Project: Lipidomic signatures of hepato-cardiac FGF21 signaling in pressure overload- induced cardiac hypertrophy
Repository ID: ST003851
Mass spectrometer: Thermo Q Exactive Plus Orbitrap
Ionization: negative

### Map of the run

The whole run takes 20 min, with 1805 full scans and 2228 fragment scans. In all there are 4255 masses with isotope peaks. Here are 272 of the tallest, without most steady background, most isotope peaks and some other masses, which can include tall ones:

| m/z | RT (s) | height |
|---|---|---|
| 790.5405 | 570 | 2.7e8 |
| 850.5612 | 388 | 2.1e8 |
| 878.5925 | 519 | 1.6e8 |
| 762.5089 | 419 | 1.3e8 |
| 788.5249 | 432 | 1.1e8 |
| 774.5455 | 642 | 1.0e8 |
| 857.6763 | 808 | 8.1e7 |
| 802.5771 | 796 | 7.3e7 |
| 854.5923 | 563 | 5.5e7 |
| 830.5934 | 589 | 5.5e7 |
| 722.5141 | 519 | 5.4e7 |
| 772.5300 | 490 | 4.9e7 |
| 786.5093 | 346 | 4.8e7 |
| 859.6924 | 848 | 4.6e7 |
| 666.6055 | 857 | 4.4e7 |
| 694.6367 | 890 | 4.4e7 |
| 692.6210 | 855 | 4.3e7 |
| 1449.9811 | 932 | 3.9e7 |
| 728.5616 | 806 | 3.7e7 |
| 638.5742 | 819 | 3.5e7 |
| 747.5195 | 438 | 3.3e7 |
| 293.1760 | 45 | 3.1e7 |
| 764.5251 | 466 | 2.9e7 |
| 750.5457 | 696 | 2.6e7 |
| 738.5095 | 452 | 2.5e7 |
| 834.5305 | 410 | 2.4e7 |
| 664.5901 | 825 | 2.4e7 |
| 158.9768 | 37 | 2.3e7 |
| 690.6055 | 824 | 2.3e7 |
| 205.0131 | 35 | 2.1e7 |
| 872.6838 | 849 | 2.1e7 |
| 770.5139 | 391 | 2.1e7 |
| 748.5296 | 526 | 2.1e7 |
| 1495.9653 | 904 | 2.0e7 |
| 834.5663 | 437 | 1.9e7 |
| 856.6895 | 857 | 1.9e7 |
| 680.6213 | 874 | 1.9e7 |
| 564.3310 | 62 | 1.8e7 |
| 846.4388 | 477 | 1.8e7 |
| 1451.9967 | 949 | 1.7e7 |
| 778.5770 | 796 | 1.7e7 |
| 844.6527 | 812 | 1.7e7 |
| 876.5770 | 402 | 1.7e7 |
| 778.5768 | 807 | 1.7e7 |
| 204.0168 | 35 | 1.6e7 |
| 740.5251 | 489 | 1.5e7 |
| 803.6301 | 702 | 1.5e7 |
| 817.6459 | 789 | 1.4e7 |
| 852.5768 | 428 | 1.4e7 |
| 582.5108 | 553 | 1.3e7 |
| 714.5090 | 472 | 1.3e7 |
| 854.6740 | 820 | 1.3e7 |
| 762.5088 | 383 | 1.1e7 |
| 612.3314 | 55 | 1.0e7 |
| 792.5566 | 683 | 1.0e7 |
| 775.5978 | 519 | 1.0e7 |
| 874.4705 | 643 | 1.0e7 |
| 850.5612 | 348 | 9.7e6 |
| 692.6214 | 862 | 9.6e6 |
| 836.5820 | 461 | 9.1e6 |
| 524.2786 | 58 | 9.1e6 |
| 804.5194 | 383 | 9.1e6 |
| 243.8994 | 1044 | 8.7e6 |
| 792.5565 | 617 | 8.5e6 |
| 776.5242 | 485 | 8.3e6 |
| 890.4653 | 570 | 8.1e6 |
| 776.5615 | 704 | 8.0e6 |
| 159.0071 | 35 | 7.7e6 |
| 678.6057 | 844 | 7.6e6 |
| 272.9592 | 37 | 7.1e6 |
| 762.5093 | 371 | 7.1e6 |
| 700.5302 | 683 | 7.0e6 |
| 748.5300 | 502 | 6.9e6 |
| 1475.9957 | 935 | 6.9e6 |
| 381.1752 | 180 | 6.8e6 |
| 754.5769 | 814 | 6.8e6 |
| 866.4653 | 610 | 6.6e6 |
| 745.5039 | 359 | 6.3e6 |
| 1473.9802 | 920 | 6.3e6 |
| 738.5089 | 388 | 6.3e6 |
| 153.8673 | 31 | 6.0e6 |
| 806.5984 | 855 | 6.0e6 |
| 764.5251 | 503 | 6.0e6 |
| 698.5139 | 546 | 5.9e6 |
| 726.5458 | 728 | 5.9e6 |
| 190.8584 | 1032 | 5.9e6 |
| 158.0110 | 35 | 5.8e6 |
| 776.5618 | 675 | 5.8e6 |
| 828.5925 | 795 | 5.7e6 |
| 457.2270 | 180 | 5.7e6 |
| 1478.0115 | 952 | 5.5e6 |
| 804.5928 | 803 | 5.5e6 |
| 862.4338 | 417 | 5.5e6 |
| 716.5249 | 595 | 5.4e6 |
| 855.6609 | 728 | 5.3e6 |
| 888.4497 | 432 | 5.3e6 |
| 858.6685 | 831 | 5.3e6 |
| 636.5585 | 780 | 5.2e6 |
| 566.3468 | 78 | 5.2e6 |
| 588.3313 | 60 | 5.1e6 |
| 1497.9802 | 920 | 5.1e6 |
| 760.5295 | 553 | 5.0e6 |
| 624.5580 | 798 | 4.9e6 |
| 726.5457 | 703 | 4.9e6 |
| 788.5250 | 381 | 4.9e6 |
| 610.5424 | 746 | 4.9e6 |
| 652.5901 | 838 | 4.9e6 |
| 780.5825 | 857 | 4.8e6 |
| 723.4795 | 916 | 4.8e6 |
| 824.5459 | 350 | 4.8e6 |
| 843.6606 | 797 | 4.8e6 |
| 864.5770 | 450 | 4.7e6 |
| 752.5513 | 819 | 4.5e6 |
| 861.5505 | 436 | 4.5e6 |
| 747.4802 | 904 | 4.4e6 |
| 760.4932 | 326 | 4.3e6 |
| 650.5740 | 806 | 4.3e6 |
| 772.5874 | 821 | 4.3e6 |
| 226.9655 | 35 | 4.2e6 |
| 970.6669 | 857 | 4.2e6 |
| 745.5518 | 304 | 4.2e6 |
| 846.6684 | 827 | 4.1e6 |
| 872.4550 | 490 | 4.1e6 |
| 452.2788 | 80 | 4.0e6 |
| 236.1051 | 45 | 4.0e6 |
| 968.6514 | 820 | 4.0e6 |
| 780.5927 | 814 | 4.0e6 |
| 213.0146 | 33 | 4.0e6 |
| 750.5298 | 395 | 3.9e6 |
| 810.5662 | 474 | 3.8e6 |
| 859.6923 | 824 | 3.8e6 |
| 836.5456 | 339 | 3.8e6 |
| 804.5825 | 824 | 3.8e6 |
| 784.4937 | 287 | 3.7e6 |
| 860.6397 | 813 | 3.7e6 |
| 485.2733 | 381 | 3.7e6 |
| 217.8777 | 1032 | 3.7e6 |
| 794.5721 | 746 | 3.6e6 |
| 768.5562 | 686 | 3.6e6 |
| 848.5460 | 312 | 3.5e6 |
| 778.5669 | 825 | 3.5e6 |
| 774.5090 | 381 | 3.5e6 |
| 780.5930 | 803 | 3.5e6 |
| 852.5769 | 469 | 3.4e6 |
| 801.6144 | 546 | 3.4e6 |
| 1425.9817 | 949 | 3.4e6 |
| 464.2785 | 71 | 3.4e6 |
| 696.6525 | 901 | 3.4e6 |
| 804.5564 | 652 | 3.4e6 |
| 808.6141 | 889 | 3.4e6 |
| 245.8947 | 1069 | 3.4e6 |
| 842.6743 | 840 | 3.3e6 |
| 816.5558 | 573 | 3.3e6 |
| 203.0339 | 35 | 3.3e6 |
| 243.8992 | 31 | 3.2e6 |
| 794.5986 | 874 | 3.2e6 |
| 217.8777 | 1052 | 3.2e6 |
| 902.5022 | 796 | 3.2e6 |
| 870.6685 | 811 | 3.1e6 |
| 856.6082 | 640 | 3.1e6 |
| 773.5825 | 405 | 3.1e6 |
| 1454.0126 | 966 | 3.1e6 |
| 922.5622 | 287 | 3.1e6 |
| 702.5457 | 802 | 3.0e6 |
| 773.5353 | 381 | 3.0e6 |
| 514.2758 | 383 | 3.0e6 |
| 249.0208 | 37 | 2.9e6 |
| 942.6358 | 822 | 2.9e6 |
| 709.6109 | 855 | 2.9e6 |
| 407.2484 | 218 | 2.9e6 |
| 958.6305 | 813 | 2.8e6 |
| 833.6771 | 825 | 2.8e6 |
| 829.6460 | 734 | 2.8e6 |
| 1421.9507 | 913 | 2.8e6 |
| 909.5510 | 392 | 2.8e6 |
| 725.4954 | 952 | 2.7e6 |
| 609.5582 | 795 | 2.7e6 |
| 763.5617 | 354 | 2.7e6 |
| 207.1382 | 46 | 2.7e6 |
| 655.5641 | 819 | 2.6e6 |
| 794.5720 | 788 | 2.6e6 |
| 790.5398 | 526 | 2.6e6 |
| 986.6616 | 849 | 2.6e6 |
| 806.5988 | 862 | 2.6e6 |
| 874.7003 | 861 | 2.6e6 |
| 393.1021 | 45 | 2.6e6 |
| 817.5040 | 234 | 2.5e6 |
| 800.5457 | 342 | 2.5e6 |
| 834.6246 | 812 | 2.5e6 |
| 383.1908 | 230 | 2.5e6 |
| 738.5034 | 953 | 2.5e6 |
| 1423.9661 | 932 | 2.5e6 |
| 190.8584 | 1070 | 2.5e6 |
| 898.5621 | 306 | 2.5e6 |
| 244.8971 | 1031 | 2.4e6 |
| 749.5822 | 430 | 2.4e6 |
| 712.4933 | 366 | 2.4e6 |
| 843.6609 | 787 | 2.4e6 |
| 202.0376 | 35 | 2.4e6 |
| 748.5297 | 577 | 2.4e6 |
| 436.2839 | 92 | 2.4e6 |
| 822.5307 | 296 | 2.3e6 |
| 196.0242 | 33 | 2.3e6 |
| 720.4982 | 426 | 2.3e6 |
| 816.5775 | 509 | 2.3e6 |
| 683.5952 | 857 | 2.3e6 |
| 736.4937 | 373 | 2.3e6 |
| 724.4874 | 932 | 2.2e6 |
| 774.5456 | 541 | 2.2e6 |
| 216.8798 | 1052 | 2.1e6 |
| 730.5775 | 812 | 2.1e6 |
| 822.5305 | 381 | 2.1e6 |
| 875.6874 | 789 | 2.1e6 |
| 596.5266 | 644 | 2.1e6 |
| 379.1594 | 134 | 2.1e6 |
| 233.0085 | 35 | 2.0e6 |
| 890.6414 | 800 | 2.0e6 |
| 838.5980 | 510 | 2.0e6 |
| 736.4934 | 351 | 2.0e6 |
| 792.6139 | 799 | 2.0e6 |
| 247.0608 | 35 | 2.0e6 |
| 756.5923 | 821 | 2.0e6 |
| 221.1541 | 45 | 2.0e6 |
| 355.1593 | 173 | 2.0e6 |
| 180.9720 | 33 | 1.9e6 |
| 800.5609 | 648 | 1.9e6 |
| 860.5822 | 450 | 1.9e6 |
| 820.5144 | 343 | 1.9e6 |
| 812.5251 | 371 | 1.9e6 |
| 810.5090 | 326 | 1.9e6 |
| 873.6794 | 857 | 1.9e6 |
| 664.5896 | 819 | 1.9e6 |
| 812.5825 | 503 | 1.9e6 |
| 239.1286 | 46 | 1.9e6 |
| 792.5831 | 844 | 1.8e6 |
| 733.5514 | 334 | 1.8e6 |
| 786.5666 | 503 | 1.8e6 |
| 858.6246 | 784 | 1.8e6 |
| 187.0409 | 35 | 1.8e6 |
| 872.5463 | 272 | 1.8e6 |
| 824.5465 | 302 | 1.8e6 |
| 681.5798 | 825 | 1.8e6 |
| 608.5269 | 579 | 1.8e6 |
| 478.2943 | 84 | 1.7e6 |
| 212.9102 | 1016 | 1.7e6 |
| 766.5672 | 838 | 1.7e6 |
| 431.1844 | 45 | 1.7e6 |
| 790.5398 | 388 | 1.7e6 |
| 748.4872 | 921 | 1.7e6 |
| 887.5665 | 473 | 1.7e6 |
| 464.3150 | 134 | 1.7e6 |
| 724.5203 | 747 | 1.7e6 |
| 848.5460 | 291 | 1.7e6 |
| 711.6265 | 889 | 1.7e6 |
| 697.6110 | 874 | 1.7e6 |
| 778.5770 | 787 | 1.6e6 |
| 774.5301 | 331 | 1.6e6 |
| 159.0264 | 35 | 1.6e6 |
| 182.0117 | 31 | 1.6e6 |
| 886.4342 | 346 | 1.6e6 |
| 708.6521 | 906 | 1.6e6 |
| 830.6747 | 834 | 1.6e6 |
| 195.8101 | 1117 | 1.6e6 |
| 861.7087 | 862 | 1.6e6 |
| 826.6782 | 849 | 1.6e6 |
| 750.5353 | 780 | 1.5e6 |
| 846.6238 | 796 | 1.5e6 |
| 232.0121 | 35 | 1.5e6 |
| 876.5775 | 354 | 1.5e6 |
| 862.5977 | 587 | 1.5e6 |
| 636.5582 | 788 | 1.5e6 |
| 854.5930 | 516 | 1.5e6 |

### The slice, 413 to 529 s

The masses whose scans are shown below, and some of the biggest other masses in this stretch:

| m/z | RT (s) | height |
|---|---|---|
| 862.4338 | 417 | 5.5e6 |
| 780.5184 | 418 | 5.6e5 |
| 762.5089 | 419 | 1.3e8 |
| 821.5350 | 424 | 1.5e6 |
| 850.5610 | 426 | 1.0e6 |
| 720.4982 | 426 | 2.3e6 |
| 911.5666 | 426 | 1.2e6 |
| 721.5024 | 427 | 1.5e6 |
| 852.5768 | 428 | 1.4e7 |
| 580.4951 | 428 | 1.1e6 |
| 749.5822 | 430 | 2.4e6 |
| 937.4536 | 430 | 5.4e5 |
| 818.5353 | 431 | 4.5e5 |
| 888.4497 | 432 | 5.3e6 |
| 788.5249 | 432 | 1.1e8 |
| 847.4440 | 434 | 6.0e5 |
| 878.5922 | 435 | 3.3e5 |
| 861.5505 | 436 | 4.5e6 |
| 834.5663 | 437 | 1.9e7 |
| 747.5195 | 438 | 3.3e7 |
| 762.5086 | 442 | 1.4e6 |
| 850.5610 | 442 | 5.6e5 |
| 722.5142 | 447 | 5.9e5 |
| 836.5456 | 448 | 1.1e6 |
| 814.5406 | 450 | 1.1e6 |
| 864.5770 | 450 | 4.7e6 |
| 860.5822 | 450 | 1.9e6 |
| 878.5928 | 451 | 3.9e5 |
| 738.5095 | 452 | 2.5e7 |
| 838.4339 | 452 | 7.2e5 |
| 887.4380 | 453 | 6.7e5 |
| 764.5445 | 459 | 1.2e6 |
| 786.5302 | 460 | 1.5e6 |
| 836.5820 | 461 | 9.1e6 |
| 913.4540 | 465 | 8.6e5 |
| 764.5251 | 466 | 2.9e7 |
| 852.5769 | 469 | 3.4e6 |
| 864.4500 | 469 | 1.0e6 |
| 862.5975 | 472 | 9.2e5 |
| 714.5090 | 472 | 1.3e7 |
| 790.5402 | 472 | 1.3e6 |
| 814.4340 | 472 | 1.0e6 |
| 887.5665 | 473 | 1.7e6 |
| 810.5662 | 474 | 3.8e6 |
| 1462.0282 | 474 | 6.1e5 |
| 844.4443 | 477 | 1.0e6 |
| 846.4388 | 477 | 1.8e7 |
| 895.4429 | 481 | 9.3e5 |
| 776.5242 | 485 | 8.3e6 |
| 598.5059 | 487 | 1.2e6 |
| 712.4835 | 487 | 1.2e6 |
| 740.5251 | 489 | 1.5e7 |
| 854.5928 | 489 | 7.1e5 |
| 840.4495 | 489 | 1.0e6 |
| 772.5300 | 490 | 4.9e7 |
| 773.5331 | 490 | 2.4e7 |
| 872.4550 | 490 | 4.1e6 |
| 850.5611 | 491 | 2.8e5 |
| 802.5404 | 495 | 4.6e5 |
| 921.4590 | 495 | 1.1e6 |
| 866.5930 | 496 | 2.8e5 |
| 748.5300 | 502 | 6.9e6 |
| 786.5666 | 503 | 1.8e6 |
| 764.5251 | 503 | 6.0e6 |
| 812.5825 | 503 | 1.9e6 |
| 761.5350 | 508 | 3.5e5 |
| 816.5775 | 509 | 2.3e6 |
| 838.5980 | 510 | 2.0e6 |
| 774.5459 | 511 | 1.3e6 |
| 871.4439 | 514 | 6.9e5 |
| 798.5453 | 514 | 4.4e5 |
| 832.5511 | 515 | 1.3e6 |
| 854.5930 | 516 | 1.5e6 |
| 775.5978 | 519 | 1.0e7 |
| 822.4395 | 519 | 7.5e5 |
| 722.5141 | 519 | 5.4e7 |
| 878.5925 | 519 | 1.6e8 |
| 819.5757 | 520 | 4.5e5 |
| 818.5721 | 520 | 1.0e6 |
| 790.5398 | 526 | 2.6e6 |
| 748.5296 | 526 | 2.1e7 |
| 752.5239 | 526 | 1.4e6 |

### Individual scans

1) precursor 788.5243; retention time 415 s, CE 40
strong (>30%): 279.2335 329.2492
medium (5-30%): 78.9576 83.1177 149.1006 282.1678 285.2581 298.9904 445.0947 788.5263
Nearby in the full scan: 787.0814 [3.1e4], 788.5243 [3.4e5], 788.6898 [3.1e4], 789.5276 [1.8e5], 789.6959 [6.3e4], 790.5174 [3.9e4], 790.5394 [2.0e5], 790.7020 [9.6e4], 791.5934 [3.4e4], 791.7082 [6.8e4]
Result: C45H75NO8P-; most likely C45H76NO8P as [M-H]-. No structure assigned. Confidence 0.97.
Peak assignments: 279.2335 C18H31O2- | 285.2581 C21H33- | 329.2492 C22H33O2- | 788.5263 precursor

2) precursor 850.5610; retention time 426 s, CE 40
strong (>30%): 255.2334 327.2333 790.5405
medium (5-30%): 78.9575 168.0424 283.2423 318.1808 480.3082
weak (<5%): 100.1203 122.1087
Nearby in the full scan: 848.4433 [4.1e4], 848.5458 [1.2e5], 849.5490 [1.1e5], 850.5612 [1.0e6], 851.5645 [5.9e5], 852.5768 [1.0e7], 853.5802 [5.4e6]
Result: Lipid: PC 16:0_22:6 (C46H80NO8P, [M+HCOO]-). Double-bond positions are not determined.
Peak assignments: 168.0424 C4H11NO4P- | 255.2334 C16H31O2- | 283.2423 C21H31- | 327.2333 C22H31O2- | 480.3082 C23H47NO7P- | 790.5405 C45H77NO8P- (loss of C2H4O2)

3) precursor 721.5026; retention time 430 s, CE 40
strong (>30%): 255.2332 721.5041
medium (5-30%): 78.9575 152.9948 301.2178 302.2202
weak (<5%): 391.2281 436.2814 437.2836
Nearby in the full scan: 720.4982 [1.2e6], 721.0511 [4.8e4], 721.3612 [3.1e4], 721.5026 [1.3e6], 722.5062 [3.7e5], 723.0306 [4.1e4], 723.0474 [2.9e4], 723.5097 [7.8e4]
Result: PG 16:0_16:0, C38H75O10P, [M-H]-; phosphatidylglycerol (or its isomer BMP) by its class-specific fragments.
Peak assignments: 152.9948 C3H6O5P- | 255.2332 C16H31O2- | 301.2178 C20H29O2- | 721.5041 precursor

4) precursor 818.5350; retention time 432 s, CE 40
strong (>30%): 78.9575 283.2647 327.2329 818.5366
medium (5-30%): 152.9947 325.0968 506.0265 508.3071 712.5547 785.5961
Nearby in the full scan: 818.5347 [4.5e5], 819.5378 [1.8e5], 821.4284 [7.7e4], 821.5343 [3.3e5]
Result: Ion formula C46H77NO9P-; adduct and structure open. This ion alone may not settle the call. Confidence 0.97.
Peak assignments: 152.9947 C3H6O5P- | 283.2647 C18H35O2- | 327.2329 C22H31O2- | 508.3071 C31H42NO5- | 818.5366 precursor

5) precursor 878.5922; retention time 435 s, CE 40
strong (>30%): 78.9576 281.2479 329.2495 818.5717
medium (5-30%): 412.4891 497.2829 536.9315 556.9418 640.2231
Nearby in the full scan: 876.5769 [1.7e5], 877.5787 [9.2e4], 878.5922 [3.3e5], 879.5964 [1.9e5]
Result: Lipid: PC 18:1_22:5 (C48H84NO8P, [M+HCOO]-). Double-bond positions are not determined.
Peak assignments: 281.2479 C18H33O2- | 818.5717 C47H81NO8P- (loss of C2H4O2)

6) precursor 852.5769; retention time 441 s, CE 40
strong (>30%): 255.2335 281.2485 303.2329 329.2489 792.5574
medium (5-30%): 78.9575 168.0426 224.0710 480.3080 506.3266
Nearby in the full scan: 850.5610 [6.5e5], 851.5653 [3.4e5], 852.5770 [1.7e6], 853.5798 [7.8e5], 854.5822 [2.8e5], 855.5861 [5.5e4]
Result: Level 3: PC 38:5 | C46H82NO8P | [M+HCOO]-.
Peak assignments: 168.0426 C4H11NO4P- | 224.0710 C14H10NO2- | 255.2335 C16H31O2- | 281.2485 C18H33O2- | 303.2329 C20H31O2- | 329.2489 C22H33O2- | 480.3080 C23H47NO7P-

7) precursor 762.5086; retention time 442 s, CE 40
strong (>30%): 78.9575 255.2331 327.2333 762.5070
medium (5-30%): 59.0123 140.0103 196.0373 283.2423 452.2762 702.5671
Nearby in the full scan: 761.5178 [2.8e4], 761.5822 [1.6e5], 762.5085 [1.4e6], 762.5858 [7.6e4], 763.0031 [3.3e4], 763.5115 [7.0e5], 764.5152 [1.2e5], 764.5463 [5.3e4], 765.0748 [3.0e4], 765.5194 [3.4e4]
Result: Level 3: PE 16:0_22:6 | C43H74NO8P | [M-H]-. Double-bond positions are not determined.
Peak assignments: 196.0373 C5H11NO5P- | 255.2331 C16H31O2- | 283.2423 C21H31- | 327.2333 C22H31O2- | 762.5070 precursor

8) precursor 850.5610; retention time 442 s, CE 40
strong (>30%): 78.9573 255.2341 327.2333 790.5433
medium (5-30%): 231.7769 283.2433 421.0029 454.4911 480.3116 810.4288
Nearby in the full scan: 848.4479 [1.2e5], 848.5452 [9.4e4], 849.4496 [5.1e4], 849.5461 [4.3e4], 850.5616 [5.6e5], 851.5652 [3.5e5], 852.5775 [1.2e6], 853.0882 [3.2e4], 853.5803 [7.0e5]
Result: Lipid: PC 16:0_22:6 (C46H80NO8P, [M+HCOO]-). Chain lengths come from the fragments; sn-positions and double-bond positions are open.
Peak assignments: 283.2433 C21H31- | 327.2333 C22H31O2- | 480.3116 C30H42NO4-

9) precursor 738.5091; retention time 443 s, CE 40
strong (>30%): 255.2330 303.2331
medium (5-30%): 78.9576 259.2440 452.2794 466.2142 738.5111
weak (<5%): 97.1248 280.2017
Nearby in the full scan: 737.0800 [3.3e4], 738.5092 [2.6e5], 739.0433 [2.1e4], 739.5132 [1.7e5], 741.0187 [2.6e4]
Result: C41H73NO8P-; most likely C41H74NO8P as [M-H]-. No structure assigned. Confidence 0.99. Likely class: Glycerophospholipids.
Peak assignments: 255.2330 C16H31O2- | 303.2331 C20H31O2- | 738.5111 precursor

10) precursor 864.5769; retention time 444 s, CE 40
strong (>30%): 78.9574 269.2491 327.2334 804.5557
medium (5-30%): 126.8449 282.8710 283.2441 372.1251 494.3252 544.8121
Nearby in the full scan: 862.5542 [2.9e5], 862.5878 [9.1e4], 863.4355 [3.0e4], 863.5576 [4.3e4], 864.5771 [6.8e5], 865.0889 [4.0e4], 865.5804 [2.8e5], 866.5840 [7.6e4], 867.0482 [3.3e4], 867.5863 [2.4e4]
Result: phosphatidylcholine; PC 17:0_22:6; C47H82NO8P; [M+HCOO]-. Double-bond positions are not determined.
Peak assignments: 269.2491 C17H33O2- | 327.2334 C22H31O2- | 494.3252 C24H49NO7P- | 804.5557 C46H79NO8P- (loss of C2H4O2)

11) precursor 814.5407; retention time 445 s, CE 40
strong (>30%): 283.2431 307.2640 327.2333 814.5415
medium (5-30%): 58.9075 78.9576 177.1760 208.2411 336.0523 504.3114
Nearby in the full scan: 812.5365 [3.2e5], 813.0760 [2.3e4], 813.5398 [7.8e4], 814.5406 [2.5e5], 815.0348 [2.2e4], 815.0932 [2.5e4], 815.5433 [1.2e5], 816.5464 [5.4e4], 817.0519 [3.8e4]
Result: C47H77NO8P-; most likely C47H78NO8P as [M-H]-. No structure assigned. Confidence 0.98.
Peak assignments: 283.2431 C21H31- | 307.2640 C20H35O2- | 327.2333 C22H31O2- | 504.3114 C32H42NO4- | 814.5415 precursor

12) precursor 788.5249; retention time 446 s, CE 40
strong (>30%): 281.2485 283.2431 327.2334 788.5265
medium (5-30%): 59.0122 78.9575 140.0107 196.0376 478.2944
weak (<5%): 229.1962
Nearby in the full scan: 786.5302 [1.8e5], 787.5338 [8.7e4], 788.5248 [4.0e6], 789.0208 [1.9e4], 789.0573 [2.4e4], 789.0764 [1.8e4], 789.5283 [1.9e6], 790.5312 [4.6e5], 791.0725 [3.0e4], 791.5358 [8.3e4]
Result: The fragments point to phosphatidylethanolamine: PE 18:1_22:6, C45H76NO8P, [M-H]-.
Peak assignments: 140.0107 C2H7NO4P- | 196.0376 C5H11NO5P- | 229.1962 C17H25- | 281.2485 C18H33O2- | 283.2431 C21H31- | 327.2334 C22H31O2- | 788.5265 precursor

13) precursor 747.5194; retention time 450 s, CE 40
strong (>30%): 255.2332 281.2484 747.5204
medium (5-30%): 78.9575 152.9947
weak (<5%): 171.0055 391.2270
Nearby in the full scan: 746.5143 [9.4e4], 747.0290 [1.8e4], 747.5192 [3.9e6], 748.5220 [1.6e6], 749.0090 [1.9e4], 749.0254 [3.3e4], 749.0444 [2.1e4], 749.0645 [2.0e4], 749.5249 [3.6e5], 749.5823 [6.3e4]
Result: The fragments point to phosphatidylglycerol (or its isomer BMP): PG 16:0_18:1, C40H77O10P, [M-H]-.
Peak assignments: 152.9947 C3H6O5P- | 255.2332 C16H31O2- | 281.2484 C18H33O2- | 747.5204 precursor

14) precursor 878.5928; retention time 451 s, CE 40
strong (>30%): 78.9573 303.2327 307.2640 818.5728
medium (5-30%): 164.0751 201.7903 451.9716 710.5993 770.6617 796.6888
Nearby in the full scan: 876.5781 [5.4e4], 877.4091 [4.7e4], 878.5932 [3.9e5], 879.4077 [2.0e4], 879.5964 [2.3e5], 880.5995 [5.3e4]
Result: [M+HCOO]- of PC 20:2_20:4, C48H84NO8P (rule-based lipid annotation).
Peak assignments: 303.2327 C20H31O2- | 307.2640 C20H35O2-

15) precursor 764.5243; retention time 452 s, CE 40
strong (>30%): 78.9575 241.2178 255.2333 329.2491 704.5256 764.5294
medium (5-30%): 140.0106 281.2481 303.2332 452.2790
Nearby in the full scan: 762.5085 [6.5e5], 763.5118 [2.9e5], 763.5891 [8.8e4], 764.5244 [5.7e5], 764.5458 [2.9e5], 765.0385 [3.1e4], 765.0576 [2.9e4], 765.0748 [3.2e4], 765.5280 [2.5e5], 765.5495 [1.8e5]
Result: Level 3: PE 16:0_22:5 | C43H76NO8P | [M-H]-. Chain lengths come from the fragments; sn-positions and double-bond positions are open.
Peak assignments: 241.2178 C15H29O2- | 255.2333 C16H31O2- | 281.2481 C18H33O2- | 303.2332 C20H31O2- | 329.2491 C22H33O2- | 452.2790 C21H43NO7P- | 764.5294 precursor

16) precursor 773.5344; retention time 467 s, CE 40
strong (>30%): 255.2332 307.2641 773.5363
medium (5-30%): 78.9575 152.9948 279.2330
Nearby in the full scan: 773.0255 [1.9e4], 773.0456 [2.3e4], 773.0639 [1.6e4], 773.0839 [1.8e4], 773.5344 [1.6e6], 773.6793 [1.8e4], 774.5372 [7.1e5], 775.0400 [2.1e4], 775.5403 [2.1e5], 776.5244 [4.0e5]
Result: Level 3: PG 16:0_20:2 | C42H79O10P | [M-H]-. Chain lengths come from the fragments; sn-positions and double-bond positions are open.
Peak assignments: 152.9948 C3H6O5P- | 255.2332 C16H31O2- | 279.2330 C18H31O2- | 307.2641 C20H35O2- | 773.5363 precursor

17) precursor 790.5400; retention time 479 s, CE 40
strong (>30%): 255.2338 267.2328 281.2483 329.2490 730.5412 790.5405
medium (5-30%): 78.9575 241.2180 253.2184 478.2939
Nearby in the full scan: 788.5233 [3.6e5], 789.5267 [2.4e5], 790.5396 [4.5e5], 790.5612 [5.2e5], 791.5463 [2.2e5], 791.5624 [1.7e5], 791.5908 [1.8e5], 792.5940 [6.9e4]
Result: C45H77NO8P-; most likely C45H78NO8P as [M-H]-. No structure assigned. Confidence 0.98.
Peak assignments: 241.2180 C15H29O2- | 267.2328 C17H31O2- | 281.2483 C18H33O2- | 329.2490 C22H33O2- | 478.2939 C23H45NO7P- | 790.5405 precursor

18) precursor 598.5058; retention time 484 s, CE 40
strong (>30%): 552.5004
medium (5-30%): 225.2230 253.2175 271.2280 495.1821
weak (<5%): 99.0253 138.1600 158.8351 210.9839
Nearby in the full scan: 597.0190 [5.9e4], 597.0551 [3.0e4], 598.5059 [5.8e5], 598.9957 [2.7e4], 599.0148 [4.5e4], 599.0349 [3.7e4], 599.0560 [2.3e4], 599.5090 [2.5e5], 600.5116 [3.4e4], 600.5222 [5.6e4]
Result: Ion formula C35H68NO6-; adduct and structure open. Confidence 1.00.
Peak assignments: 225.2230 C15H29O- | 253.2175 C16H29O2- | 271.2280 C16H31O3- | 552.5004 C34H66NO4- (loss of CH2O2)

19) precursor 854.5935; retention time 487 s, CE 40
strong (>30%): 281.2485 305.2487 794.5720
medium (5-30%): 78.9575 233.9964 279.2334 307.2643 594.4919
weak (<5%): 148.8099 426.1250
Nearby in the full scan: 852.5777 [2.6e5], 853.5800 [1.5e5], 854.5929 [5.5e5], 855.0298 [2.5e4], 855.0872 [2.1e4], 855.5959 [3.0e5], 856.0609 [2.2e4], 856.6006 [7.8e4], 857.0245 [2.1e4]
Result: Lipid: PC 18:1_20:3 (C46H84NO8P, [M+HCOO]-).
Peak assignments: 279.2334 C18H31O2- | 281.2485 C18H33O2- | 305.2487 C20H33O2- | 307.2643 C20H35O2- | 794.5720 C45H81NO8P- (loss of C2H4O2)

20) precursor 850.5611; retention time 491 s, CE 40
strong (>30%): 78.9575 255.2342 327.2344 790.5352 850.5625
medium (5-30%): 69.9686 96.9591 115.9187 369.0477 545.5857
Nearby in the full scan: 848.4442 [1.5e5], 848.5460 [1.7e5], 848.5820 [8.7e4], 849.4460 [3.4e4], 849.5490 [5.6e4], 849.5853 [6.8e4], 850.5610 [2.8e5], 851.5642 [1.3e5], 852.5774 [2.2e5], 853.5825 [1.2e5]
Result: Fragments are those of a phosphatidylcholine. Mass fits PC 16:0_22:6, C46H80NO8P, as [M+HCOO]-. Chain lengths come from the fragments; sn-positions and double-bond positions are open.

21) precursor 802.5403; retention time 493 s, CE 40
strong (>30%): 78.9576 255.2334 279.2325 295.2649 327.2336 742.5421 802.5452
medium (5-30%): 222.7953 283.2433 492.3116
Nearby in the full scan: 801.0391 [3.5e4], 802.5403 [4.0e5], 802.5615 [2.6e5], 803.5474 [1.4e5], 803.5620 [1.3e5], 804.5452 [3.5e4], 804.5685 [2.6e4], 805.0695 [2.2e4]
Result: Tentative composition C46H77NO8P-.
Peak assignments: 255.2334 C16H31O2- | 279.2325 C18H31O2- | 283.2433 C21H31- | 295.2649 C19H35O2- | 327.2336 C22H31O2- | 492.3116 C31H42NO4- | 802.5452 precursor

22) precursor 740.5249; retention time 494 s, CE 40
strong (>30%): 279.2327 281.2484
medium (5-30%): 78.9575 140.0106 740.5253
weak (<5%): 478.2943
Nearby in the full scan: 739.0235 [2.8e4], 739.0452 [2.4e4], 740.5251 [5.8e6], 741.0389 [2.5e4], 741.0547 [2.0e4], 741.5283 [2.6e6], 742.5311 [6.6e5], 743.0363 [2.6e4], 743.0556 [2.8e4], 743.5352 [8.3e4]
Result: phosphatidylethanolamine; PE 18:1_18:2; C41H76NO8P; [M-H]-. Chain lengths come from the fragments; sn-positions and double-bond positions are open.
Peak assignments: 279.2327 C18H31O2- | 281.2484 C18H33O2- | 478.2943 C23H45NO7P- | 740.5253 precursor

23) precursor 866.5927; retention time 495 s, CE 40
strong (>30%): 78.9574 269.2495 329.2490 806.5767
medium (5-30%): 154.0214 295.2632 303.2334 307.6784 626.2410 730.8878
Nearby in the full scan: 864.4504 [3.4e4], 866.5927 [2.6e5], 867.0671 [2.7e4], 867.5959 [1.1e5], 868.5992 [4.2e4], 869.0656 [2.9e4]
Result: Ion formula C48H85NO10P-; adduct and structure open.

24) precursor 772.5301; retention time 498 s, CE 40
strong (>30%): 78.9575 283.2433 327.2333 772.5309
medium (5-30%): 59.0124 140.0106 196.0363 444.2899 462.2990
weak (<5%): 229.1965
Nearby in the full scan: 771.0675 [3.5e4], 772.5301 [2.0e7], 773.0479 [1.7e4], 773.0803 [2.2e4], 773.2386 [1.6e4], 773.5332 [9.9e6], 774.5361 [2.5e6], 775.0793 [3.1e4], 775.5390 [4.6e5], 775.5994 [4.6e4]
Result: C45H75NO7P-; most likely C45H76NO7P as [M-H]-. No structure assigned. Confidence 1.00.
Peak assignments: 229.1965 C17H25- | 283.2433 C21H31- | 327.2333 C22H31O2- | 462.2990 C23H45NO6P- | 772.5309 precursor

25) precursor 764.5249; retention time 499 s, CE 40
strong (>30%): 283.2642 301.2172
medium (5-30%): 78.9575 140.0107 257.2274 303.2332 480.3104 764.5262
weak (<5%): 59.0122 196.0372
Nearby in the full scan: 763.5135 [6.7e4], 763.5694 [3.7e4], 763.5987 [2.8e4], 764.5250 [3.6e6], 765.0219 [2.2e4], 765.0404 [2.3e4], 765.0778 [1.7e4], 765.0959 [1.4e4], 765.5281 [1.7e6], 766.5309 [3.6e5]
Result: Level 3: PE 18:0_20:5 | C43H76NO8P | [M-H]-.
Peak assignments: 196.0372 C5H11NO5P- | 257.2274 C19H29- | 283.2642 C18H35O2- | 301.2172 C20H29O2- | 303.2332 C20H31O2- | 480.3104 C23H47NO7P- | 764.5262 precursor

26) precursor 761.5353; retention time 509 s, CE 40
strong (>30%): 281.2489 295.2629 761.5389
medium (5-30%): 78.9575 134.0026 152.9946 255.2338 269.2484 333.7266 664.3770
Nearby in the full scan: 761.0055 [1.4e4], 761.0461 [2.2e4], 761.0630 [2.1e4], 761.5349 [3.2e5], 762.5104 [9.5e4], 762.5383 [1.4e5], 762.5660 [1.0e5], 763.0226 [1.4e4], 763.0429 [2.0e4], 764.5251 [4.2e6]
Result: Tentative composition C44H75NO7P-. What was isolated is the M+1 isotope of that ion.

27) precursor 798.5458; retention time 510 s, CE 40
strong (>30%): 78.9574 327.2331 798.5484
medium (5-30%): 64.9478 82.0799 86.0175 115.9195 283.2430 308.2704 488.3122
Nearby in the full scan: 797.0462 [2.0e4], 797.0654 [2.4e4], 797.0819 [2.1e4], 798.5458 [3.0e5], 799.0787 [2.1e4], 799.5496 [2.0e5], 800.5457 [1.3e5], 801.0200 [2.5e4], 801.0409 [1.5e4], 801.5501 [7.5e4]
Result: C47H77NO7P-; most likely C47H78NO7P as [M-H]-. No structure assigned. Confidence 0.98.
Peak assignments: 283.2430 C21H31- | 327.2331 C22H31O2- | 798.5484 precursor

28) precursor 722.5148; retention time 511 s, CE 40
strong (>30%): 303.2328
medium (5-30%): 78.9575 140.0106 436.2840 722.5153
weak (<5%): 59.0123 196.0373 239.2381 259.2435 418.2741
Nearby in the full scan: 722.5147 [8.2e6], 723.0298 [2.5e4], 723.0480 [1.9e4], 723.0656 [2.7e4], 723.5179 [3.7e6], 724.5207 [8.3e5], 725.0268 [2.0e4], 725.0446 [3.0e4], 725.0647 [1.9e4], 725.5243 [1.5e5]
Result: C41H73NO7P-; most likely C41H74NO7P as [M-H]-. No structure assigned. Confidence 1.00.
Peak assignments: 259.2435 C19H31- | 303.2328 C20H31O2- | 436.2840 C21H43NO6P- | 722.5153 precursor

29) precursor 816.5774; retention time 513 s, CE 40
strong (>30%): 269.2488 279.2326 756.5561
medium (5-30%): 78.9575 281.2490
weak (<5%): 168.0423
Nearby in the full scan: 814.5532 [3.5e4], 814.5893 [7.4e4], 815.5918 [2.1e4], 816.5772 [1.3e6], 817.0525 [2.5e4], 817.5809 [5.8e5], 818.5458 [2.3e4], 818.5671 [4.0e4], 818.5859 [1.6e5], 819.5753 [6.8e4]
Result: [M+HCOO]- of PC 17:0_18:2, C43H82NO8P (rule-based lipid annotation). Double-bond positions are not determined.
Peak assignments: 168.0423 C4H11NO4P- | 269.2488 C17H33O2- | 279.2326 C18H31O2- | 281.2490 C18H33O2- | 756.5561 C42H79NO8P- (loss of C2H4O2)

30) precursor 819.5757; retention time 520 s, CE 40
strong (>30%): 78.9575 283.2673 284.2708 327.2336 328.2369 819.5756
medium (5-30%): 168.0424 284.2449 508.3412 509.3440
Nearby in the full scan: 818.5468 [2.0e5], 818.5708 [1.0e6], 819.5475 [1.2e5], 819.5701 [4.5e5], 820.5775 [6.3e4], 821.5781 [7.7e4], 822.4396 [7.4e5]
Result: Ion formula C47H81NO8P-; adduct and structure open. What was isolated is the M+1 isotope of that ion.

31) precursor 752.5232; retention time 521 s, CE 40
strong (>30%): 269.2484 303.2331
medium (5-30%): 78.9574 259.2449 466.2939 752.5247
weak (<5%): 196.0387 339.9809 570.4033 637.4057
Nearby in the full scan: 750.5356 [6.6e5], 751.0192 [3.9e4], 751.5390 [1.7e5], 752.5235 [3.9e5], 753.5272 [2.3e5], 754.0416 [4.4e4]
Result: Level 3: PE 17:0_20:4 | C42H76NO8P | [M-H]-.
Peak assignments: 196.0387 C5H11NO5P- | 269.2484 C17H33O2- | 303.2331 C20H31O2- | 466.2939 C22H45NO7P- | 752.5247 precursor

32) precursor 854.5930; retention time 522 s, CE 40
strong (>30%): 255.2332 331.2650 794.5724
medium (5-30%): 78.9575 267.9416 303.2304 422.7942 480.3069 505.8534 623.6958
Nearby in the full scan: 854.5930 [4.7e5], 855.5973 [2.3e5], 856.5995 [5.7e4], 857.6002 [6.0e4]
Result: Fragments are those of a phosphatidylcholine. Mass fits PC 16:0_22:4, C46H84NO8P, as [M+HCOO]-.
Peak assignments: 255.2332 C16H31O2- | 331.2650 C22H35O2-

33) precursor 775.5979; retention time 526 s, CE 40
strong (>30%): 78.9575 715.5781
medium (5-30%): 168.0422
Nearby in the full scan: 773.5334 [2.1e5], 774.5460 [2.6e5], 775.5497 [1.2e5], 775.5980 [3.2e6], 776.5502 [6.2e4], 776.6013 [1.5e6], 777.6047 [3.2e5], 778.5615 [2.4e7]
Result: SM 36:1;O2, C41H83N2O6P, [M+HCOO]-; sphingomyelin by its class-specific fragments. Only the total of carbons and double bonds is known.
Peak assignments: 168.0422 C4H11NO4P-

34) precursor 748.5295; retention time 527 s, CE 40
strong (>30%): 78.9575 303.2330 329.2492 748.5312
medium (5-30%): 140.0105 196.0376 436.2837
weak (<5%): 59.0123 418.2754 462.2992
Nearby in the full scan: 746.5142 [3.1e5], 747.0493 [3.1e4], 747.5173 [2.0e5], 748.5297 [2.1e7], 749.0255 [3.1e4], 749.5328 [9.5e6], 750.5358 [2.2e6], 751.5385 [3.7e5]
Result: C43H75NO7P-; most likely C43H76NO7P as [M-H]-. No structure assigned. Confidence 0.99.
Peak assignments: 196.0376 C5H11NO5P- | 303.2330 C20H31O2- | 329.2492 C22H33O2- | 436.2837 C21H43NO6P- | 748.5312 precursor

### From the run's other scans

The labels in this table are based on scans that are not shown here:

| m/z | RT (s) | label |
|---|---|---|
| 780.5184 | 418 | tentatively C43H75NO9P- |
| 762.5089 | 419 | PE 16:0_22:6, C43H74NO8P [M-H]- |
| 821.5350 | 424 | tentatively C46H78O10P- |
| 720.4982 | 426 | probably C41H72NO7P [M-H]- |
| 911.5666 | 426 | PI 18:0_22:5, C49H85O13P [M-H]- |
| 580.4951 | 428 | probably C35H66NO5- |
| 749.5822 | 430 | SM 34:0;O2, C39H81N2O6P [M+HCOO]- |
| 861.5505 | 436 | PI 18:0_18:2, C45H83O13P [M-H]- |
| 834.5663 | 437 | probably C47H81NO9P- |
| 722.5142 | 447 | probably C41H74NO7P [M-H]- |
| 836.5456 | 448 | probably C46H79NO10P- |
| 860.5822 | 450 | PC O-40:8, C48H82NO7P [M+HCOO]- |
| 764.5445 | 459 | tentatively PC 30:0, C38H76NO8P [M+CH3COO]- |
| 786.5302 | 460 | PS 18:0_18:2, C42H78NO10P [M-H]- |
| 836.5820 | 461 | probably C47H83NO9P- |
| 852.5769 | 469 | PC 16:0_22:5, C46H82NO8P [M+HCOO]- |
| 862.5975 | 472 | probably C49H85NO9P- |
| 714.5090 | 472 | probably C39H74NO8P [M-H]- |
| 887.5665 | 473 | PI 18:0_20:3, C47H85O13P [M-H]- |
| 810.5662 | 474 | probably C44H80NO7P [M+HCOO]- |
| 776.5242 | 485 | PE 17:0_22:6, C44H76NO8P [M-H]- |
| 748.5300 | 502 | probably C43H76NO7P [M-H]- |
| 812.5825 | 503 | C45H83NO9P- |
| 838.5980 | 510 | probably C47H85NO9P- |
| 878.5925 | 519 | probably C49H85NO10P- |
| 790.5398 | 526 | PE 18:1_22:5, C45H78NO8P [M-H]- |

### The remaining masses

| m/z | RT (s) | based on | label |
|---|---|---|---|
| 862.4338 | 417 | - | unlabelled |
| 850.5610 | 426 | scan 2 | PC 16:0_22:6, C46H80NO8P [M+HCOO]- |
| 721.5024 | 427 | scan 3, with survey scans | probably an isotope peak of 720.4982, and not the ion that its scan alone suggests |
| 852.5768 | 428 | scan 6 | PC 38:5, C46H82NO8P [M+HCOO]- |
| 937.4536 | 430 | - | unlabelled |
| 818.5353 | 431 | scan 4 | probably C46H77NO9P- |
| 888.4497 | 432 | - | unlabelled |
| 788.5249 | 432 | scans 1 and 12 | PE 18:1_22:6, C45H76NO8P [M-H]- |
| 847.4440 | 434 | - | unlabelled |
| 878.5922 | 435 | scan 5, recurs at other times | PC 18:1_22:5, C48H84NO8P [M+HCOO]- (perhaps background, or a peak's tail) |
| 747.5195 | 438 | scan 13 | PG 16:0_18:1 or its isomer BMP, C40H77O10P [M-H]- |
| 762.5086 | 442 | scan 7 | PE 16:0_22:6, C43H74NO8P [M-H]- |
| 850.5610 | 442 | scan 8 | PC 16:0_22:6, C46H80NO8P [M+HCOO]- |
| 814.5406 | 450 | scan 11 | probably C47H78NO8P [M-H]- |
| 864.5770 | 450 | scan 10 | PC 17:0_22:6, C47H82NO8P [M+HCOO]- |
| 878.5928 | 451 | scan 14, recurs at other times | PC 20:2_20:4, C48H84NO8P [M+HCOO]- (perhaps background, or a peak's tail) |
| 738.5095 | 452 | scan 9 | probably C41H74NO8P [M-H]- |
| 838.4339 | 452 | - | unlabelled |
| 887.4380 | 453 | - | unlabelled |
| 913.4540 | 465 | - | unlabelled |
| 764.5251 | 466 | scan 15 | PE 16:0_22:5, C43H76NO8P [M-H]- |
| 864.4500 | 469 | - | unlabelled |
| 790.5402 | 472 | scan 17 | probably C45H78NO8P [M-H]- |
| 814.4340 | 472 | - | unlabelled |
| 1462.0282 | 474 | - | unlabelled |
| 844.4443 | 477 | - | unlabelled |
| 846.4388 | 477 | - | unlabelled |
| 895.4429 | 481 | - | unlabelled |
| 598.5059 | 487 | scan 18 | C35H68NO6- |
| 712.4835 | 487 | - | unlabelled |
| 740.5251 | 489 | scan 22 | PE 18:1_18:2, C41H76NO8P [M-H]- |
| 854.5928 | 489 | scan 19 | PC 18:1_20:3, C46H84NO8P [M+HCOO]- |
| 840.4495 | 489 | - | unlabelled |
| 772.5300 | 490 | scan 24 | probably C45H76NO7P [M-H]- |
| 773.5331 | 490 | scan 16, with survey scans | probably an isotope peak of 772.5300, and not the ion that its scan alone suggests |
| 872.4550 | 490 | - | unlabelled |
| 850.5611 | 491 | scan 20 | PC 16:0_22:6, C46H80NO8P [M+HCOO]- |
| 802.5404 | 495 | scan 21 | tentatively C46H77NO8P- |
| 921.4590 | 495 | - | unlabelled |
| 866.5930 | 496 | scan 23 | probably C48H85NO10P- |
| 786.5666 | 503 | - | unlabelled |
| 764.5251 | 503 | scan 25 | PE 18:0_20:5, C43H76NO8P [M-H]- |
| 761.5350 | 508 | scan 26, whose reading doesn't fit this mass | unlabelled |
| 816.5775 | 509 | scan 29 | PC 17:0_18:2, C43H82NO8P [M+HCOO]- |
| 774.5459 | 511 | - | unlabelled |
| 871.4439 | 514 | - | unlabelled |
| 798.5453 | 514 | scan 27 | probably C47H78NO7P [M-H]- |
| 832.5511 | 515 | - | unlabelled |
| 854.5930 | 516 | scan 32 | PC 16:0_22:4, C46H84NO8P [M+HCOO]- |
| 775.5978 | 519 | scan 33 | SM 36:1;O2, C41H83N2O6P [M+HCOO]- |
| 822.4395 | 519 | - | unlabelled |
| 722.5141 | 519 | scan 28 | probably C41H74NO7P [M-H]- |
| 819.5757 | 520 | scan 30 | perhaps an isotope peak of C47H81NO8P- |
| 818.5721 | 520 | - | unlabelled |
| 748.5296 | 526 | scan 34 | probably C43H76NO7P [M-H]- |
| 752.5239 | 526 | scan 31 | PE 17:0_20:4, C42H76NO8P [M-H]- |